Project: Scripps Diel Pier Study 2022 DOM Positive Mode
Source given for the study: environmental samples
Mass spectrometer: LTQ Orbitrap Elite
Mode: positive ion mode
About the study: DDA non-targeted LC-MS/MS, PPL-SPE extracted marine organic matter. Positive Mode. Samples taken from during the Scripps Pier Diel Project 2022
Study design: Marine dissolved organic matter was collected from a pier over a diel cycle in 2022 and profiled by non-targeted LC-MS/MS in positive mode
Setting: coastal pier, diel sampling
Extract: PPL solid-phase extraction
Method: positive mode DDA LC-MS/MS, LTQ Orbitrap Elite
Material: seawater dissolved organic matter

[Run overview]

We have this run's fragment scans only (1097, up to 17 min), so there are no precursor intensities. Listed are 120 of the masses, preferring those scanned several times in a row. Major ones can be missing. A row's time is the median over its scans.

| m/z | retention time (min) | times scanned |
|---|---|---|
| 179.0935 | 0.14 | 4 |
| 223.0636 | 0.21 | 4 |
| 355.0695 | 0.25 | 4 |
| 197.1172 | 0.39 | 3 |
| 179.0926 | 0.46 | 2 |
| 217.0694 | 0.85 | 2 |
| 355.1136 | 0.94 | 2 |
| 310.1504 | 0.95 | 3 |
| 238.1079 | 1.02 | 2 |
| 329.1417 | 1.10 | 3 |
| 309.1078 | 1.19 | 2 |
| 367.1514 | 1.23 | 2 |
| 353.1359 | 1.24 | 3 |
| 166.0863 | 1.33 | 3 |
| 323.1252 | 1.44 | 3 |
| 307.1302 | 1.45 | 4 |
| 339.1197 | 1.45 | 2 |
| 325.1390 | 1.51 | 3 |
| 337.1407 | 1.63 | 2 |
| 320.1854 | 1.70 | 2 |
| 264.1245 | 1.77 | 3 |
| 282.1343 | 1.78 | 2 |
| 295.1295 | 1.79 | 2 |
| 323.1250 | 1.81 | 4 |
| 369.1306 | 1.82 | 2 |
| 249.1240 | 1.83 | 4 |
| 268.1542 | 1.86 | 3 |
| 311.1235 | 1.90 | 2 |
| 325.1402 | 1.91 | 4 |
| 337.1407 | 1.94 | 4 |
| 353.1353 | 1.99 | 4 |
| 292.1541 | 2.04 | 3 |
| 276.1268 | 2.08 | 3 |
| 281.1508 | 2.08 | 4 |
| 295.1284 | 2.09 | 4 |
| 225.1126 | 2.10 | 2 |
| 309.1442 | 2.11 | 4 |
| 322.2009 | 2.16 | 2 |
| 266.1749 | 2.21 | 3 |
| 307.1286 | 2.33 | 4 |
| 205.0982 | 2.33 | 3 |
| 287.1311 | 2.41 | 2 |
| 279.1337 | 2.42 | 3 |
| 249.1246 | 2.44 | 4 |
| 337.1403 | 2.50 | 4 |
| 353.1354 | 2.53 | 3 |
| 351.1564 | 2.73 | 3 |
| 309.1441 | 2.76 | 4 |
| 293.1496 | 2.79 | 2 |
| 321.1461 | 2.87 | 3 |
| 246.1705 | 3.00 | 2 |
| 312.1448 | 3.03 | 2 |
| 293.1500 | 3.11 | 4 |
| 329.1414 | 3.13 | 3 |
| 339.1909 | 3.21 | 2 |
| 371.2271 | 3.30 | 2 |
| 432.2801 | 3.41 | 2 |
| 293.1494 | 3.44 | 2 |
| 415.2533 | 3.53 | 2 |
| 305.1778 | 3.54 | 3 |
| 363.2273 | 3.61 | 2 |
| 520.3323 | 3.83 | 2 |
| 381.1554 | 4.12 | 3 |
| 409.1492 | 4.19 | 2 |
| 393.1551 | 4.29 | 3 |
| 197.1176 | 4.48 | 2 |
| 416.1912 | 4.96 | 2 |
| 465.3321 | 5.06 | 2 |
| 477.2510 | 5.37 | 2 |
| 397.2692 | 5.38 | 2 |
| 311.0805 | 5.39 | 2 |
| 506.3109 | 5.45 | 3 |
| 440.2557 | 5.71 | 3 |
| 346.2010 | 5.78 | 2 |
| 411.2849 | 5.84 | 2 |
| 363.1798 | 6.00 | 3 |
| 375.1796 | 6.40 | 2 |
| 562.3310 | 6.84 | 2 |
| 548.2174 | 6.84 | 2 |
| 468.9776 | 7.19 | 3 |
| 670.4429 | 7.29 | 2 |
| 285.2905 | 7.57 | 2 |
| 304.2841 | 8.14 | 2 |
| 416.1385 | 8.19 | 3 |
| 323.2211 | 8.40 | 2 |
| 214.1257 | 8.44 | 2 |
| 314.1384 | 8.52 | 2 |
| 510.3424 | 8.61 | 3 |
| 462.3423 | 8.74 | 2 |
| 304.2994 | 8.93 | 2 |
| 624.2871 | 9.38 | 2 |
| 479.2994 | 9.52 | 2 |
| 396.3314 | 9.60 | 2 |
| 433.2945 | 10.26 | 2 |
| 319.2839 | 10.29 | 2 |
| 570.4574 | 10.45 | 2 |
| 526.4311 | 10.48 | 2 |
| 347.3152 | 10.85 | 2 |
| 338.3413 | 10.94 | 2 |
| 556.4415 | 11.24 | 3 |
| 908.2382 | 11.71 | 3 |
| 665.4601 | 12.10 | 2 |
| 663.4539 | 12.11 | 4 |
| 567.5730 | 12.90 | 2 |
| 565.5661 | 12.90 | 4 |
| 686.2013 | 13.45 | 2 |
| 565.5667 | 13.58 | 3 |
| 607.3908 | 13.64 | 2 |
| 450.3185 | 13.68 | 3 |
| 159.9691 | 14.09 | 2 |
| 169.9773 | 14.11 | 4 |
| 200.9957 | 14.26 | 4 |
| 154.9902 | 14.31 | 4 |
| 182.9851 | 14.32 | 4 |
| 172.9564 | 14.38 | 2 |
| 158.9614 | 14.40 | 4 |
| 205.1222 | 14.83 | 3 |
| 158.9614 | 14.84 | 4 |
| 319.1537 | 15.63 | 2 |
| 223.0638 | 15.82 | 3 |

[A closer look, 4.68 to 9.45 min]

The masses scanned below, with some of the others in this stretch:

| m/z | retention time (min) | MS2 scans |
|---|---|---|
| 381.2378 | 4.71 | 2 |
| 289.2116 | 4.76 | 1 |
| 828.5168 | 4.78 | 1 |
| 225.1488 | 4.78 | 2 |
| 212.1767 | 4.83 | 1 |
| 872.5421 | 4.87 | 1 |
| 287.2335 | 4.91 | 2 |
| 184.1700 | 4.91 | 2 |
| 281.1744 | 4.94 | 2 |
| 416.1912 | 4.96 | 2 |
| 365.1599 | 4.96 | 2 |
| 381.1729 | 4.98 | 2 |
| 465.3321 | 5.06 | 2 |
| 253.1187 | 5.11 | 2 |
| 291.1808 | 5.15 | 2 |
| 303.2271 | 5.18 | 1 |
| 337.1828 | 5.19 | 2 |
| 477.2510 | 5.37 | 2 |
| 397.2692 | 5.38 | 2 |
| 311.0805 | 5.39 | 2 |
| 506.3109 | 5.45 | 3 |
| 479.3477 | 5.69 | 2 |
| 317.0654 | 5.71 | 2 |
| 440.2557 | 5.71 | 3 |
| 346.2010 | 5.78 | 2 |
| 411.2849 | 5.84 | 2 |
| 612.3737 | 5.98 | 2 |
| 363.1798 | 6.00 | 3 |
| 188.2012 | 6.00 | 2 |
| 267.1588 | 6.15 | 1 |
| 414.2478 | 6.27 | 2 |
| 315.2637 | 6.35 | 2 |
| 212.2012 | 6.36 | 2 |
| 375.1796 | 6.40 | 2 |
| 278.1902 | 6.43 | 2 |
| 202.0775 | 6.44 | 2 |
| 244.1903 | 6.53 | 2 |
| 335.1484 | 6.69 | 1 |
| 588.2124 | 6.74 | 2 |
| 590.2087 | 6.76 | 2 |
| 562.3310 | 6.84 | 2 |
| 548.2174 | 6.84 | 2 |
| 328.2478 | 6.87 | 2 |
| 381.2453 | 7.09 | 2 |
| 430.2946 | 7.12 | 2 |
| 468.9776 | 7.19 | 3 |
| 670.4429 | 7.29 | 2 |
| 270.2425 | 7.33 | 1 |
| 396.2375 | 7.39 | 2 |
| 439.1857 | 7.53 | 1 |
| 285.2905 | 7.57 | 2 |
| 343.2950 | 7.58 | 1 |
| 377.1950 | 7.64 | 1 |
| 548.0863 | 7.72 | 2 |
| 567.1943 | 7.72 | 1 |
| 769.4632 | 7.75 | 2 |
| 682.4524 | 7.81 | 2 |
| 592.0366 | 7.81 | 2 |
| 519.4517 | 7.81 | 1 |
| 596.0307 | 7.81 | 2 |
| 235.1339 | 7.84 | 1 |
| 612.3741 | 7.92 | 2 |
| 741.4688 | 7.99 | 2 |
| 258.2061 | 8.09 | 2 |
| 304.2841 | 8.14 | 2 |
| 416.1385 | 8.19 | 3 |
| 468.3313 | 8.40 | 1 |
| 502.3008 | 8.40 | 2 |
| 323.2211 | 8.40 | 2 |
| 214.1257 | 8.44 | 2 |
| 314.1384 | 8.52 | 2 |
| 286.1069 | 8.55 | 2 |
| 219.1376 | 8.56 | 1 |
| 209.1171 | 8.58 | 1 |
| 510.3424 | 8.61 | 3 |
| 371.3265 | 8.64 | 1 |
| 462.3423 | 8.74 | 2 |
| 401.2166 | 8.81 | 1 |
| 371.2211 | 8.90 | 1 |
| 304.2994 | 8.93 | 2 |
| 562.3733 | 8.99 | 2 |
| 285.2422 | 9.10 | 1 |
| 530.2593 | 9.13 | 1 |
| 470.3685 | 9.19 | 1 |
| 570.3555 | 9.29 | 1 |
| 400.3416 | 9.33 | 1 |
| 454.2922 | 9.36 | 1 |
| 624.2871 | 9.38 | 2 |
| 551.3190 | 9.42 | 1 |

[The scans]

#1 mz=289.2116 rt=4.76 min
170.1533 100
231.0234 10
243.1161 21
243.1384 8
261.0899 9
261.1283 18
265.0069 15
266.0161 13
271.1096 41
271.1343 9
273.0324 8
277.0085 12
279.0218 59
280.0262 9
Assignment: Ion formula probably C14H29N2O4+. This scan alone may not settle the call.

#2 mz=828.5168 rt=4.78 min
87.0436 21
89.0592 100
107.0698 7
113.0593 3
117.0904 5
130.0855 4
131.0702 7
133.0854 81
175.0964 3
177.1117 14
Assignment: [M+NH4]+ of C36H74O19; best candidate, uncertain: OCCOCCOCCOCCOCCOCCOCCOCCOCCOCCOCCOCCOCCOCCOCCOCCOCCOCCO. Likely class: Organooxygen compounds.
Candidates for C36H74O19 [M+NH4]+, with the chance of each:
  OCCOCCOCCOCCOCCOCCOCCOCCOCCOCCOCCOCCOCCOCCOCCOCCOCCOCCO: 0.70
  none of these: 0.30
Annotated peaks:
  m/z 87.0436 C4H7O2+
  m/z 89.0592 C4H9O2+
  m/z 107.0698 C4H11O3+
  m/z 117.0904 C6H13O2+
  m/z 131.0702 C6H11O3+
  m/z 133.0854 C6H13O3+
  m/z 177.1117 C8H17O4+

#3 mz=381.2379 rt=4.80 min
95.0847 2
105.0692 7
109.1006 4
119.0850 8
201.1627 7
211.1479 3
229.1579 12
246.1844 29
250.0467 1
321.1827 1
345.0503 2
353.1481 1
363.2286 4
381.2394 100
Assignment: Tentative formulas, best first: C20H33N2O5+ 0.94. Top candidate: [M+H]+ of C20H32N2O5. Under C20H33N2O5+: fragment formulas: 246.1844 C16H24NO+, 229.1579 C16H21O+, 201.1627 C15H21+, 119.0850 C9H11+, 109.1006 C8H13+, 105.0692 C8H9+, 95.0847 C7H11+. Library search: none.

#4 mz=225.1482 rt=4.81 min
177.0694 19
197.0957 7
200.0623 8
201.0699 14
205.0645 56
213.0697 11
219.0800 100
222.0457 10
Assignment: Ion formula probably C13H21O3+. This spectrum alone may not be enough to confirm it.

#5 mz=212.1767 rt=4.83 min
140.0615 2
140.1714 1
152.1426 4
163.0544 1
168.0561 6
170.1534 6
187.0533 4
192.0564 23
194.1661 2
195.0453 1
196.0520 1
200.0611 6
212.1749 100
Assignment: By mass alone: 170.1534 C10H20NO+, 152.1426 C10H18N+. No formula scored well. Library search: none.

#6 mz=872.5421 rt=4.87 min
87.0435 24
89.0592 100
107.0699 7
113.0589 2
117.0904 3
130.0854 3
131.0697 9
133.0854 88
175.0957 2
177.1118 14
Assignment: Likely OCCOCCOCCOCCOCCOCCOCCOCCOCCOCCOCCOCCOCCOCCOCCOCCOCCOCCOCCO (C38H78O20, [M+NH4]+). Likely class: Organooxygen compounds.
Candidates for C38H78O20 [M+NH4]+, with the chance of each:
  OCCOCCOCCOCCOCCOCCOCCOCCOCCOCCOCCOCCOCCOCCOCCOCCOCCOCCOCCO: 0.73
  none of these: 0.27
Annotated peaks:
  m/z 87.0435 C4H7O2+
  m/z 89.0592 C4H9O2+
  m/z 107.0699 C4H11O3+
  m/z 131.0697 C6H11O3+
  m/z 133.0854 C6H13O3+
  m/z 177.1118 C8H17O4+

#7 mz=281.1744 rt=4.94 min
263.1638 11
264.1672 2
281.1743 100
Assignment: Likely formula C16H24O4 ([M+H]+, ion C16H25O4+). This scan alone may not settle the call.
Annotated peaks:
  m/z 263.1638 C16H23O3+ (H2O lost)
  m/z 281.1743 C16H25O4+ precursor

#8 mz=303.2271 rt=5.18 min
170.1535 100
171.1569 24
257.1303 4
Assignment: Likely formula C15H30N2O4 ([M+H]+, ion C15H31N2O4+).
Candidates for C15H30N2O4 [M+H]+, with the chance of each:
  CCCCCCCC(=O)NCCN(CCO)CCC(=O)O: 0.48
  none of these: 0.52
Annotated peaks:
  m/z 170.1535 C10H20NO+ (C5H11NO3 lost)

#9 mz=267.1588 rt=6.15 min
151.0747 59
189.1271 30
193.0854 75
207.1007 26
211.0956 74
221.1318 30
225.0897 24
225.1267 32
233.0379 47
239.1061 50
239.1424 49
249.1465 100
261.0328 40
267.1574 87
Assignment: The ion is C15H23O4+.

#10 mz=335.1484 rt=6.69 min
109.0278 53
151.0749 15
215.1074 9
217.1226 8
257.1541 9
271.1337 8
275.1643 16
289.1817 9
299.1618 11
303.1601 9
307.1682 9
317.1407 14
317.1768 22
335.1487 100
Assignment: The ion is C18H23O6+.

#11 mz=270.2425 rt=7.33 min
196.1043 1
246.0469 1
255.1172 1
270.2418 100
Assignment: The ion is C16H32NO2+.

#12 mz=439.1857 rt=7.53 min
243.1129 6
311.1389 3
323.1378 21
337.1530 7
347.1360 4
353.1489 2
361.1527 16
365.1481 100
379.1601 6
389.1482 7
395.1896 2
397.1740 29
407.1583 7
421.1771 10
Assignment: Likely formula C24H26N2O6 ([M+H]+, ion C24H27N2O6+).
Annotated peaks:
  m/z 323.1378 C19H19N2O3+ (C5H8O3 lost)
  m/z 337.1530 C20H21N2O3+ (C4H6O3 lost)
  m/z 361.1527 C22H21N2O3+ (C2H6O3 lost)
  m/z 365.1481 C21H21N2O4+ (C3H6O2 lost)
  m/z 389.1482 C23H21N2O4+
  m/z 397.1740 C22H25N2O5+ (C2H2O lost)
  m/z 407.1583 C23H23N2O5+ (CH4O lost)

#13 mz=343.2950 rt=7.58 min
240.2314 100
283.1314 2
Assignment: The ion is C19H39N2O3+. Likely class: Carboxylic acids and derivatives.
Annotated peaks:
  m/z 240.2314 C15H30NO+ (C4H9NO2 lost)

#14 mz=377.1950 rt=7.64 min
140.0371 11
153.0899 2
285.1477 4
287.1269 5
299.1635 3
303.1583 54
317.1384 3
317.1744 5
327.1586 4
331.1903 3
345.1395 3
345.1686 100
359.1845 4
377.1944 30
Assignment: Likely formula C21H28O6 ([M+H]+, ion C21H29O6+).
Annotated peaks:
  m/z 287.1269 C17H19O4+ (C4H10O2 lost)
  m/z 303.1583 C18H23O4+ (C3H6O2 lost)
  m/z 317.1744 C19H25O4+ (C2H4O2 lost)
  m/z 345.1686 C20H25O5+ (CH4O lost)
  m/z 359.1845 C21H27O5+ (H2O lost)
  m/z 377.1944 C21H29O6+ precursor

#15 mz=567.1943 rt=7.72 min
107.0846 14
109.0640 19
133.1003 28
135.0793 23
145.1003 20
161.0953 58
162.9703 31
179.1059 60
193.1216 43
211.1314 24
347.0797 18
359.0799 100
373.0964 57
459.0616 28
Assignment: By mass alone: 145.1003 C11H13+, 133.1003 C10H13+, 109.0640 C7H9O+. No formula scored well. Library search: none.

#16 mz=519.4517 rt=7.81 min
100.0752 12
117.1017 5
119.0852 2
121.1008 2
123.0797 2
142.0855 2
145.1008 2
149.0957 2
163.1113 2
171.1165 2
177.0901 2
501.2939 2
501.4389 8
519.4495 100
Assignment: Ion formula probably C32H59N2O3+.
Annotated peaks:
  m/z 100.0752 C5H10NO+
  m/z 117.1017 C5H13N2O+
  m/z 119.0852 C9H11+
  m/z 121.1008 C9H13+
  m/z 123.0797 C8H11O+
  m/z 142.0855 C7H12NO2+
  m/z 145.1008 C11H13+
  m/z 149.0957 C10H13O+
  m/z 163.1113 C11H15O+
  m/z 171.1165 C13H15+
  m/z 177.0901 C11H13O2+
  m/z 501.4389 C32H57N2O2+ (H2O lost)
  m/z 519.4495 C32H59N2O3+ precursor

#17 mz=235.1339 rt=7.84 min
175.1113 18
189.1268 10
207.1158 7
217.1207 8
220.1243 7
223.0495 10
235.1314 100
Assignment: The ion is C14H19O3+.
Annotated peaks:
  m/z 175.1113 C12H15O+ (C2H4O2 lost)
  m/z 189.1268 C13H17O+ (CH2O2 lost)
  m/z 217.1207 C14H17O2+ (H2O lost)
  m/z 235.1314 C14H19O3+ precursor

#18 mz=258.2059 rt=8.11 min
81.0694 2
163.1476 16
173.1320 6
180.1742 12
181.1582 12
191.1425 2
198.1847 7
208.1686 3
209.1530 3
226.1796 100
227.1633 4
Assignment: Likely formula C14H27NO3 ([M+H]+, ion C14H28NO3+). Likely class: Fatty Acyls.
Candidates for C14H27NO3 [M+H]+, with the chance of each:
  COC(=O)CCCCCCCCCCCC(N)=O (in silico): 0.09
  14-amino-14-oxotetradecanoic acid, NC(=O)CCCCCCCCCCCCC(=O)O (in silico): 0.03
  none of these: 0.88
Annotated peaks:
  m/z 163.1476 C12H19+
  m/z 173.1320 C13H17+
  m/z 180.1742 C12H22N+ (C2H6O3 lost)
  m/z 181.1582 C12H21O+ (C2H7NO2 lost)
  m/z 198.1847 C12H24NO+ (C2H4O2 lost)
  m/z 226.1796 C13H24NO2+ (CH4O lost)

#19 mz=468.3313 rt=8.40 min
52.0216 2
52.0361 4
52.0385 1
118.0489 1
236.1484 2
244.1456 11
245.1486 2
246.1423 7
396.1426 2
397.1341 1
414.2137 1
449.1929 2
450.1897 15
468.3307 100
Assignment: lyso-DGTS or lyso-DGTA betaine lipid; LDGTS 16:3; C26H45NO6; [M+H]+. Double-bond position and branching are not determined.
Annotated peaks:
  m/z 118.0489 C4H8NO3+
  m/z 236.1484 C10H22NO5+
  m/z 244.1456 C16H20O2+•
  m/z 468.3307 C26H46NO6+ precursor

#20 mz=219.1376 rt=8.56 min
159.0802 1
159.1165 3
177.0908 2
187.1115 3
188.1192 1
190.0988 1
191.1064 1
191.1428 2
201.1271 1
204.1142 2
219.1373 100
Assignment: The ion is C14H19O2+.
Annotated peaks:
  m/z 159.0802 C11H11O+ (C3H8O lost)
  m/z 159.1165 C12H15+ (C2H4O2 lost)
  m/z 177.0908 C11H13O2+ (C3H6 lost)
  m/z 187.1115 C13H15O+ (CH4O lost)
  m/z 188.1192 C13H16O+•
  m/z 190.0988 C12H14O2+•
  m/z 191.1064 C12H15O2+ (C2H4 lost)
  m/z 191.1428 C13H19O+ (CO lost)
  m/z 201.1271 C14H17O+ (H2O lost)
  m/z 204.1142 C13H16O2+•
  m/z 219.1373 C14H19O2+ precursor

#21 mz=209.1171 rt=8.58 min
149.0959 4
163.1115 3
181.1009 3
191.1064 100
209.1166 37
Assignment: Likely formula C12H16O3 ([M+H]+, ion C12H17O3+).
Annotated peaks:
  m/z 149.0959 C10H13O+ (C2H4O2 lost)
  m/z 191.1064 C12H15O2+ (H2O lost)
  m/z 209.1166 C12H17O3+ precursor

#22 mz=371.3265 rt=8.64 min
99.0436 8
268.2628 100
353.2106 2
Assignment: The ion is C21H43N2O3+.
Annotated peaks:
  m/z 99.0436 C5H7O2+
  m/z 268.2628 C17H34NO+ (C4H9NO2 lost)

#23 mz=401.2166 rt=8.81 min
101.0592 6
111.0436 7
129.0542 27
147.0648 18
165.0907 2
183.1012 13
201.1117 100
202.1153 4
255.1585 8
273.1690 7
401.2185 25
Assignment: The ion is C20H33O8+. Likely class: Carboxylic acids and derivatives.
Annotated peaks:
  m/z 101.0592 C5H9O2+
  m/z 111.0436 C6H7O2+
  m/z 129.0542 C6H9O3+
  m/z 147.0648 C6H11O4+
  m/z 183.1012 C10H15O3+
  m/z 201.1117 C10H17O4+
  m/z 255.1585 C14H23O4+ (C6H10O4 lost)
  m/z 273.1690 C14H25O5+ (C6H8O3 lost)
  m/z 401.2185 C20H33O8+ precursor

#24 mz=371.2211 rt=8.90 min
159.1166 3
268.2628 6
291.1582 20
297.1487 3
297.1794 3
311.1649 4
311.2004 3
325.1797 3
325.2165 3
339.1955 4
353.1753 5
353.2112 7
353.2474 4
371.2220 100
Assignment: The ion is C23H31O4+.
Annotated peaks:
  m/z 159.1166 C12H15+
  m/z 291.1582 C17H23O4+ (C6H8 lost)
  m/z 371.2220 C23H31O4+ precursor

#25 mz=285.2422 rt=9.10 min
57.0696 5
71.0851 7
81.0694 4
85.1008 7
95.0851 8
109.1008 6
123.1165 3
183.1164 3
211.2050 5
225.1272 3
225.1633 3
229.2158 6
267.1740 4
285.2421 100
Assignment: The ion is C17H33O3+.
Annotated peaks:
  m/z 57.0696 C4H9+
  m/z 71.0851 C5H11+
  m/z 81.0694 C6H9+
  m/z 85.1008 C6H13+
  m/z 95.0851 C7H11+ (C10H22O3 lost)
  m/z 109.1008 C8H13+ (C9H20O3 lost)
  m/z 123.1165 C9H15+ (C8H18O3 lost)
  m/z 211.2050 C14H27O+ (C3H6O2 lost)
  m/z 229.2158 C14H29O2+ (C3H4O lost)
  m/z 285.2421 C17H33O3+ precursor

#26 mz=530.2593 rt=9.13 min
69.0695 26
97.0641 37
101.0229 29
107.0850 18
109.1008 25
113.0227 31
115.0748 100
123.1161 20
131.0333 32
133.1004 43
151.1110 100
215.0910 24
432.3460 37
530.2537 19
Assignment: Ion formula probably C25H40NO11+.
Candidates for C25H36O11 [M+NH4]+, with the chance of each:
  CC(=CCCC(C)=C(CO)CO)C(=O)OC1(CO)OC(OC2OC=CC3CC=CC32)C(O)C(O)C1O: 0.14
  COC(=O)CC=CCC1OC(C(COC(C)=O)OC(C)=O)C2OC3(CCCCC3)OC2C1OC(C)=O: 0.08
  none of these: 0.78
Annotated peaks:
  m/z 69.0695 C5H9+
  m/z 97.0641 C6H9O+
  m/z 101.0229 C4H5O3+
  m/z 107.0850 C8H11+
  m/z 109.1008 C8H13+
  m/z 113.0227 C5H5O3+
  m/z 115.0748 C6H11O2+
  m/z 123.1161 C9H15+
  m/z 131.0333 C5H7O4+
  m/z 133.1004 C10H13+
  m/z 151.1110 C10H15O+
  m/z 215.0910 C10H15O5+
  m/z 530.2537 C25H40NO11+ precursor

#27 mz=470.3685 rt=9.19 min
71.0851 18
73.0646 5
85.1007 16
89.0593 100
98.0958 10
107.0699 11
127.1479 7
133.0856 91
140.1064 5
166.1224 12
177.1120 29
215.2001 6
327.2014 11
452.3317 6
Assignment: [M+NH4]+ of C23H48O8; best candidate, uncertain: CCCCCCCCCOCCOCCOCCOCCOCCOCCOCCO. Likely class: Organooxygen compounds.
Candidates for C23H48O8 [M+NH4]+, with the chance of each:
  CCCCCCCCCOCCOCCOCCOCCOCCOCCOCCO: 0.59
  none of these: 0.41
Annotated peaks:
  m/z 71.0851 C5H11+
  m/z 73.0646 C4H9O+
  m/z 85.1007 C6H13+
  m/z 89.0593 C4H9O2+
  m/z 107.0699 C4H11O3+
  m/z 127.1479 C9H19+
  m/z 133.0856 C6H13O3+
  m/z 166.1224 C10H16NO+
  m/z 177.1120 C8H17O4+
  m/z 215.2001 C13H27O2+

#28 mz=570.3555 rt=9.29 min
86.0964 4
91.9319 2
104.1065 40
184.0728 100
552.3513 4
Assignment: Lipid: LPC 22:5 (C30H52NO7P, [M+H]+).
Annotated peaks:
  m/z 86.0964 C5H12N+
  m/z 104.1065 C5H14NO+
  m/z 184.0728 C5H15NO4P+

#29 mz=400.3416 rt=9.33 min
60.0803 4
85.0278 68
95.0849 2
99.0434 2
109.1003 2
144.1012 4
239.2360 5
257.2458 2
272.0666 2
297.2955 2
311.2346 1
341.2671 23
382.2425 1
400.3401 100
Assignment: The ion is C23H46NO4+. Likely class: Fatty Acyls.
Annotated peaks:
  m/z 60.0803 C3H10N+
  m/z 85.0278 C4H5O2+
  m/z 144.1012 C7H14NO2+
  m/z 239.2360 C16H31O+ (C7H15NO3 lost)
  m/z 341.2671 C20H37O4+ (C3H9N lost)
  m/z 400.3401 C23H46NO4+ precursor

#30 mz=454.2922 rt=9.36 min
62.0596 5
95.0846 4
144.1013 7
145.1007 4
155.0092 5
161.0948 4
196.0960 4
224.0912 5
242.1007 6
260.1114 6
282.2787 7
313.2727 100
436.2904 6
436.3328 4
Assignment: LPE 16:0, C21H44NO7P, [M+H]+; lysophosphatidylethanolamine by its class-specific fragments. Branching and the place of the chain on the backbone are not determined.
Annotated peaks:
  m/z 62.0596 C2H8NO+
  m/z 95.0846 C7H11+
  m/z 144.1013 C7H14NO2+
  m/z 155.0092 C3H8O5P+
  m/z 224.0912 C11H14NO4+
  m/z 282.2787 C18H36NO+ (C3H9O6P lost)
  m/z 313.2727 C19H37O3+ (C2H8NO4P lost)

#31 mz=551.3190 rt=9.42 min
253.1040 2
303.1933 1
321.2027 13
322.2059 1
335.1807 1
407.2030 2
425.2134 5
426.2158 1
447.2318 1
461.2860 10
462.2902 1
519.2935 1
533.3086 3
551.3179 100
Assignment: Likely formula C28H48O9 ([M+Na]+, ion C28H48NaO9+).
Annotated peaks:
  m/z 253.1040 C11H18NaO5+
  m/z 321.2027 C17H30NaO4+
  m/z 335.1807 C17H28NaO5+
  m/z 407.2030 C20H32NaO7+ (C8H16O2 lost)
  m/z 425.2134 C20H34NaO8+ (C8H14O lost)
  m/z 461.2860 C25H42NaO6+ (C3H6O3 lost)
  m/z 551.3179 C28H48NaO9+ precursor

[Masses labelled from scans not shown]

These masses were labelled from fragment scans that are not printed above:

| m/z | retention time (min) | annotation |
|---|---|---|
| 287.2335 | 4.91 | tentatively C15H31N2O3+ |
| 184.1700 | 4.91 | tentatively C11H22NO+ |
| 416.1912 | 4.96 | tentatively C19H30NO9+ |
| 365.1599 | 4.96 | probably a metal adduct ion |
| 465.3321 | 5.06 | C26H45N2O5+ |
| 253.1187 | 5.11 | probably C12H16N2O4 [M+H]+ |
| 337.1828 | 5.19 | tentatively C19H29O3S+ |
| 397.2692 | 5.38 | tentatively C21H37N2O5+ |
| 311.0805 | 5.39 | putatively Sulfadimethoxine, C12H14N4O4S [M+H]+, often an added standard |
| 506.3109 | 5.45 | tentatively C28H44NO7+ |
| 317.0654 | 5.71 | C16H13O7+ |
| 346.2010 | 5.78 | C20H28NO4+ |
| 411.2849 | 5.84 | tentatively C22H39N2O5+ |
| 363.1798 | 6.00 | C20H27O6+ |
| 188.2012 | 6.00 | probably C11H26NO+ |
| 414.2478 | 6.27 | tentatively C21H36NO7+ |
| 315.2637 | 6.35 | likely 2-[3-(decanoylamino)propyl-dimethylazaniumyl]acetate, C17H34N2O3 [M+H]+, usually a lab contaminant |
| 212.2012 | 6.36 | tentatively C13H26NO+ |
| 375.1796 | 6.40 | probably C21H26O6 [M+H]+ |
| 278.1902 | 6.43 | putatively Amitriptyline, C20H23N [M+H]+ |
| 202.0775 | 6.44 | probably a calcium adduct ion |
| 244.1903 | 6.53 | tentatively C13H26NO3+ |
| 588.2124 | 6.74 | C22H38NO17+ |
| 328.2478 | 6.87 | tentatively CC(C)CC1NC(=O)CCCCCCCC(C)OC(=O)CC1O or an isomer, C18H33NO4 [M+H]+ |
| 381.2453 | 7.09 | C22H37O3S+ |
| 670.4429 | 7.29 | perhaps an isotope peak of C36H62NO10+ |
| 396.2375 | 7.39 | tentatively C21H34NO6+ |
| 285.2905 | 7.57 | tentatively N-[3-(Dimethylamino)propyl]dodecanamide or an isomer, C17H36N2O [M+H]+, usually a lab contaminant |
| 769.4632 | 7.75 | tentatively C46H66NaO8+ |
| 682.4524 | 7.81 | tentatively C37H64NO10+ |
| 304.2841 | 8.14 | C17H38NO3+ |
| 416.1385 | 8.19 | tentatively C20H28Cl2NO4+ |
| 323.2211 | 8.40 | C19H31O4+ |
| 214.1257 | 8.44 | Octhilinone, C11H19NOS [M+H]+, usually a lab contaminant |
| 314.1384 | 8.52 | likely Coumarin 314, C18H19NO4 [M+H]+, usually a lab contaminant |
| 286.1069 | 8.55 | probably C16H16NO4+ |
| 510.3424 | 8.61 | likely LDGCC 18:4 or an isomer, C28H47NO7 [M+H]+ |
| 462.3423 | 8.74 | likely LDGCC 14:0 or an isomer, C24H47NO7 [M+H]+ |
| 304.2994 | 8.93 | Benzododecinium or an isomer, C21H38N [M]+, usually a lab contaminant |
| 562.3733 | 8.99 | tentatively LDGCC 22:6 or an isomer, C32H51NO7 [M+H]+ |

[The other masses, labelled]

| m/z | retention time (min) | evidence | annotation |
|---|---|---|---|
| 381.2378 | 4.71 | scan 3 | unknown |
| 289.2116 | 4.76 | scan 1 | tentatively C14H29N2O4+ |
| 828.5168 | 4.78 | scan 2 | tentatively OCCOCCOCCOCCOCCOCCOCCOCCOCCOCCOCCOCCOCCOCCOCCOCCOCCOCCO, C36H74O19 [M+NH4]+, usually a lab contaminant |
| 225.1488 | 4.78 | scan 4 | tentatively C13H21O3+ |
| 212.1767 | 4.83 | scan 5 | unknown |
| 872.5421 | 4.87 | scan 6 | likely OCCOCCOCCOCCOCCOCCOCCOCCOCCOCCOCCOCCOCCOCCOCCOCCOCCOCCOCCO, C38H78O20 [M+NH4]+, usually a lab contaminant |
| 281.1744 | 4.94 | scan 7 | probably C16H24O4 [M+H]+ |
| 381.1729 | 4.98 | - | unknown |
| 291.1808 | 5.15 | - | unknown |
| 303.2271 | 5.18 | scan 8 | probably C15H30N2O4 [M+H]+ |
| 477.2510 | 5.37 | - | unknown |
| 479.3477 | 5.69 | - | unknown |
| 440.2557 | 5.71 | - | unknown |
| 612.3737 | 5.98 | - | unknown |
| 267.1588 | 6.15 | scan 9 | probably C15H23O4+ |
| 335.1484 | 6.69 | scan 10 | probably C18H23O6+ |
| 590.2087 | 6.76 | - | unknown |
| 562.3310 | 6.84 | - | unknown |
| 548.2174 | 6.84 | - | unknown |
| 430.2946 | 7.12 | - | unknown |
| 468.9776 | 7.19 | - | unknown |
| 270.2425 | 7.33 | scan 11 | probably C16H32NO2+ |
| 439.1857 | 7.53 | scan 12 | probably C24H26N2O6 [M+H]+ |
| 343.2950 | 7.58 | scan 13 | C19H39N2O3+ |
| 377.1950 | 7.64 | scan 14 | probably C21H28O6 [M+H]+ |
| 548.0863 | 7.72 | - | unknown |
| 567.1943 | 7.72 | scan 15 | unknown |
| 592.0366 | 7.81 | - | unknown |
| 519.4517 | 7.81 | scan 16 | tentatively C32H59N2O3+ |
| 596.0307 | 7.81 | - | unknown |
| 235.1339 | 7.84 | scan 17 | C14H19O3+ |
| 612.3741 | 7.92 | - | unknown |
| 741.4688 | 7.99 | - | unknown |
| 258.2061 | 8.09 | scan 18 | probably C14H27NO3 [M+H]+ |
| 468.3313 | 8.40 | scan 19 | LDGTS 16:3, C26H45NO6 [M+H]+ |
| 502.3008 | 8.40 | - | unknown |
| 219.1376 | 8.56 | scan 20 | C14H19O2+ |
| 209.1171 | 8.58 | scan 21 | probably C12H16O3 [M+H]+ |
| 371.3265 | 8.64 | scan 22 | C21H43N2O3+ |
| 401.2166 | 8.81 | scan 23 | C20H33O8+ |
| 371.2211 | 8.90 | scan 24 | C23H31O4+ |
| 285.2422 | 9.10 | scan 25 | C17H33O3+ |
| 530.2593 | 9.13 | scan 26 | tentatively C25H40NO11+ |
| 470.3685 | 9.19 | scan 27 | tentatively CCCCCCCCCOCCOCCOCCOCCOCCOCCOCCO, C23H48O8 [M+NH4]+, usually a lab contaminant |
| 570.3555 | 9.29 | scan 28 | LPC 22:5, C30H52NO7P [M+H]+ |
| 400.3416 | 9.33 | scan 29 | C23H46NO4+ |
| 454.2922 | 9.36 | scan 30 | LPE 16:0, C21H44NO7P [M+H]+ |
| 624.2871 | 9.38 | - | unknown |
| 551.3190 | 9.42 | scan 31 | probably C28H48O9 [M+Na]+ |